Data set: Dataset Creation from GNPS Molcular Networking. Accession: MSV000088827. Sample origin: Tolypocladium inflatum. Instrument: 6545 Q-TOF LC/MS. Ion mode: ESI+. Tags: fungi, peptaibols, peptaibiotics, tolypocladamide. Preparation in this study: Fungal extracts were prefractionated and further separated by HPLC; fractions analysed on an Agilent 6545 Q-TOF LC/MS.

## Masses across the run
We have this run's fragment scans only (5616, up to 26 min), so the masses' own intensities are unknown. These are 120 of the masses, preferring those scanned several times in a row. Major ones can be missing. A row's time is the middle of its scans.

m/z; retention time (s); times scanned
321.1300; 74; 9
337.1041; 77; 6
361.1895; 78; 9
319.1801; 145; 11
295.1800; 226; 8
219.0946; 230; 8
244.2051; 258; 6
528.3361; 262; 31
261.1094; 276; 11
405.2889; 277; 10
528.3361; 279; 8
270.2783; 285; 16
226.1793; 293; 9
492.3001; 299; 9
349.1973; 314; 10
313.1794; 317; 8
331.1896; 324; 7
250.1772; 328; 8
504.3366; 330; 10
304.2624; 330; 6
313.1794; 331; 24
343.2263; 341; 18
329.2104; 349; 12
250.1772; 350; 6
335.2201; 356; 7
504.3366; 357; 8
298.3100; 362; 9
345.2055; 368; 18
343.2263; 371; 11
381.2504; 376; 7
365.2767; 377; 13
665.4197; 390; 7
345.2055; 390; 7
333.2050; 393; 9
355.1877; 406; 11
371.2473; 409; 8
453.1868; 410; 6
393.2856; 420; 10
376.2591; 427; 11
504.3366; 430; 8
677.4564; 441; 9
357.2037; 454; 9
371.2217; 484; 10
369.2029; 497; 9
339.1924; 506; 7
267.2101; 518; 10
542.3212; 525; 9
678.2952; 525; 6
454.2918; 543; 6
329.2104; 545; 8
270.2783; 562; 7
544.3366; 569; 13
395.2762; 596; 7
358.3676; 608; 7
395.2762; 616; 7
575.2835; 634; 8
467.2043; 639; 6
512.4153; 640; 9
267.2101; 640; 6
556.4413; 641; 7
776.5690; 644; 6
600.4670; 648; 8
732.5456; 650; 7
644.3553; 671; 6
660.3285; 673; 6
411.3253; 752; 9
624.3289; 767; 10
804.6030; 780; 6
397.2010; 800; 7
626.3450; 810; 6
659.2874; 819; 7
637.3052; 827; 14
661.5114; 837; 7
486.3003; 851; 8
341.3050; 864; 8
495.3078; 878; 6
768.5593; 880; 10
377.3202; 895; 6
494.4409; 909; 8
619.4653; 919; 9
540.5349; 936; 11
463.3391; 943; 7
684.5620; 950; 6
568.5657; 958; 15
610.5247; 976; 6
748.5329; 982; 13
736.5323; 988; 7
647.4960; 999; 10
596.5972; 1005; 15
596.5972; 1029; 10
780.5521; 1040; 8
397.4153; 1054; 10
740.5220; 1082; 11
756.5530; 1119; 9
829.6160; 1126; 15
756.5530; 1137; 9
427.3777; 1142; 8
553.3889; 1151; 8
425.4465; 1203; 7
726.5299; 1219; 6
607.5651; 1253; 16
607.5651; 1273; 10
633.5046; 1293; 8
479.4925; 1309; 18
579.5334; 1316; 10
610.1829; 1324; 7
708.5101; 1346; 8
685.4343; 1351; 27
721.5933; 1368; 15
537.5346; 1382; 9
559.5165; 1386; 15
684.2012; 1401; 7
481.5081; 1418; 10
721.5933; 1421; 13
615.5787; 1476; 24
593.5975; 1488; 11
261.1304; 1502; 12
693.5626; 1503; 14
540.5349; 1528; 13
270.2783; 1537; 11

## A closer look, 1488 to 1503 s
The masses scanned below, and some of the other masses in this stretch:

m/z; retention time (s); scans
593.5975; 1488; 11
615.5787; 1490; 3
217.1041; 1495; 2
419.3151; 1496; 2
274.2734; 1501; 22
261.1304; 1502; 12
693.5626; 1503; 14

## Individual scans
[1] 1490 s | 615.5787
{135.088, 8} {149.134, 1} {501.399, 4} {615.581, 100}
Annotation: The ion is C38H76N2NaO2+. This ion alone may not settle the call.

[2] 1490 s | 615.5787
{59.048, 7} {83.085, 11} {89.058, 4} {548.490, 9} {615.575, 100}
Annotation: The ion is C38H76N2NaO2+. This ion alone may not settle the call.

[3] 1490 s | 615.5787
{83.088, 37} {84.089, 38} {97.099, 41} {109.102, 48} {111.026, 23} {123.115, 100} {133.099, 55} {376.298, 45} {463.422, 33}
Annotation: The ion is C38H76N2NaO2+. This ion alone may not settle the call.

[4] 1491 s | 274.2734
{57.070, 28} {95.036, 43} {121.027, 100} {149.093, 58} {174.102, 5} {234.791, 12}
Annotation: The ion is C16H36NO2+. A better scan would help confirm this. Some main peaks are unassigned, so the spectrum may be mixed.

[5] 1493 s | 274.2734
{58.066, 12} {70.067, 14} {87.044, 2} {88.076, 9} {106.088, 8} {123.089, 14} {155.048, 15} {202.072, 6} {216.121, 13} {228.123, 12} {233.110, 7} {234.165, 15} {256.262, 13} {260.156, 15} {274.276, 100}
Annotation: Precursor loses H2O to 256.262. No confident formula. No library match.

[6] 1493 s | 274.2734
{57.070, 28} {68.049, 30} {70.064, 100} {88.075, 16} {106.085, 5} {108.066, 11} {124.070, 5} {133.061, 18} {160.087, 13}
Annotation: The ion is C16H36NO2+.
Peak assignments:
57.070 = C4H9+

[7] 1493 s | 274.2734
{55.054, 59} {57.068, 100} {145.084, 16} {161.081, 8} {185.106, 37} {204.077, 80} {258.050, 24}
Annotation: The ion is C16H36NO2+. A better scan would help confirm this. Some main peaks are unassigned, so the spectrum may be mixed.

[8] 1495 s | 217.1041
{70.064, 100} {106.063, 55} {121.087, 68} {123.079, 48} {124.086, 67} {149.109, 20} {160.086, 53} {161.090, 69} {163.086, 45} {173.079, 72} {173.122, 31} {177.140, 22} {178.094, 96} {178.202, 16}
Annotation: Fragments with one fitting formula: 163.086 C9H11N2O+, 124.086 C6H10N3+. No confident formula. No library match.

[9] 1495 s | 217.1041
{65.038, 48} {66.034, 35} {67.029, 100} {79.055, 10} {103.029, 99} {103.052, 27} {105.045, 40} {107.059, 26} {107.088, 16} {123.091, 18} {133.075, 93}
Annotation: Fragments with one fitting formula: 123.091 C7H11N2+, 105.045 C6H5N2+, 67.029 C3H3N2+, 66.034 C4H4N+, 65.038 C5H5+. No confident formula. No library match.

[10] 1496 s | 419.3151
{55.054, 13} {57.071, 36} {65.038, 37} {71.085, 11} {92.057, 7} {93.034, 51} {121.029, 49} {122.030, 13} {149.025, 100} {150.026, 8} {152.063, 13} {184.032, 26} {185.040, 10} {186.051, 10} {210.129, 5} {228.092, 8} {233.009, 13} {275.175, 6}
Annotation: The ion is C26H43O4+. Class: Benzene and substituted derivatives. A better scan would help confirm this.
Peak assignments:
55.054 = C4H7+
57.071 = C4H9+
65.038 = C5H5+
71.085 = C5H11+
93.034 = C6H5O+
121.029 = C7H5O2+

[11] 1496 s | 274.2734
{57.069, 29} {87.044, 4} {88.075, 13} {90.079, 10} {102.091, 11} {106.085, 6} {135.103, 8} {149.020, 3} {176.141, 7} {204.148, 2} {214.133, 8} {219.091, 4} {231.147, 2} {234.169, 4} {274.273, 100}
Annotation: Ion C16H36NO2+, likely [M+H]+ of C16H35NO2; structure open.
Peak assignments:
57.069 = C4H9+
87.044 = C4H7O2+
88.075 = C4H10NO+
102.091 = C5H12NO+
274.273 = C16H36NO2+ (precursor)

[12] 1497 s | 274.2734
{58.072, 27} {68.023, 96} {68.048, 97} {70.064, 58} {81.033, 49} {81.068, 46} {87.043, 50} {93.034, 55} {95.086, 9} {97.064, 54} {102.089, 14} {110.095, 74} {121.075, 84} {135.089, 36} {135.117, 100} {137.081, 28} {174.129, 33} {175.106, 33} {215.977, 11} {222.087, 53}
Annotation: Tentative composition C16H36NO2+. Some main peaks are unassigned, so the spectrum may be mixed.

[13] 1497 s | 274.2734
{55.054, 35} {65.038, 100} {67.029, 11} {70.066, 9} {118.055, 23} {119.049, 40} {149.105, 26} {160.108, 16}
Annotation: The ion is C16H36NO2+. A better scan would help confirm this.
Peak assignments:
55.054 = C4H7+
65.038 = C5H5+

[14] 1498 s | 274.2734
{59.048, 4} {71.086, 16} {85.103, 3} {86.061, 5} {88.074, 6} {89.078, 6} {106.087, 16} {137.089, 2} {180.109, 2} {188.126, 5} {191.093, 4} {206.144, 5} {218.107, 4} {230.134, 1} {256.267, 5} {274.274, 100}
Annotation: Ion C16H36NO2+, likely [M+H]+ of C16H35NO2; structure open.

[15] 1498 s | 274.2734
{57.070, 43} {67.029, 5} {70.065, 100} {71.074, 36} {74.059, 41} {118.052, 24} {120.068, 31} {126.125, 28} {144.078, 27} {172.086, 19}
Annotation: Ion C16H36NO2+, likely [M+H]+ of C16H35NO2; structure open. Class: Fatty Acyls.
Peak assignments:
57.070 = C4H9+
70.065 = C4H8N+
Structure candidates, most likely first:
Lauryldiethanolamine, CCCCCCCCCCCCN(CCO)CCO as [M+H]+: 28%
Ethyl myristate, CCCCCCCCCCCCCC(=O)OCC as [M+NH4]+: 7%
something else: 65%

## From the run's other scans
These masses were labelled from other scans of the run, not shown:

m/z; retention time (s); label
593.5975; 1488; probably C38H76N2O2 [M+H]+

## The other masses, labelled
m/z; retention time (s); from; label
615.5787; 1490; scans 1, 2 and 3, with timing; probably [M+Na]+ of the molecule that gives 593.5975 (C38H76N2O2)
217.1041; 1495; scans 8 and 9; unknown
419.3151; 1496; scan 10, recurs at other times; probably C26H43O4+ (perhaps background, or a peak's tail)
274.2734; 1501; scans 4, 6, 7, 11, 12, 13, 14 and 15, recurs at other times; probably C16H35NO2 [M+H]+ (perhaps background, or a peak's tail)
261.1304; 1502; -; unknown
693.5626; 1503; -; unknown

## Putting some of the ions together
- At 1488 s, 2 masses probably come from one molecule, C38H76N2O2: 593.5975 [M+H]+ and 615.5787 [M+Na]+.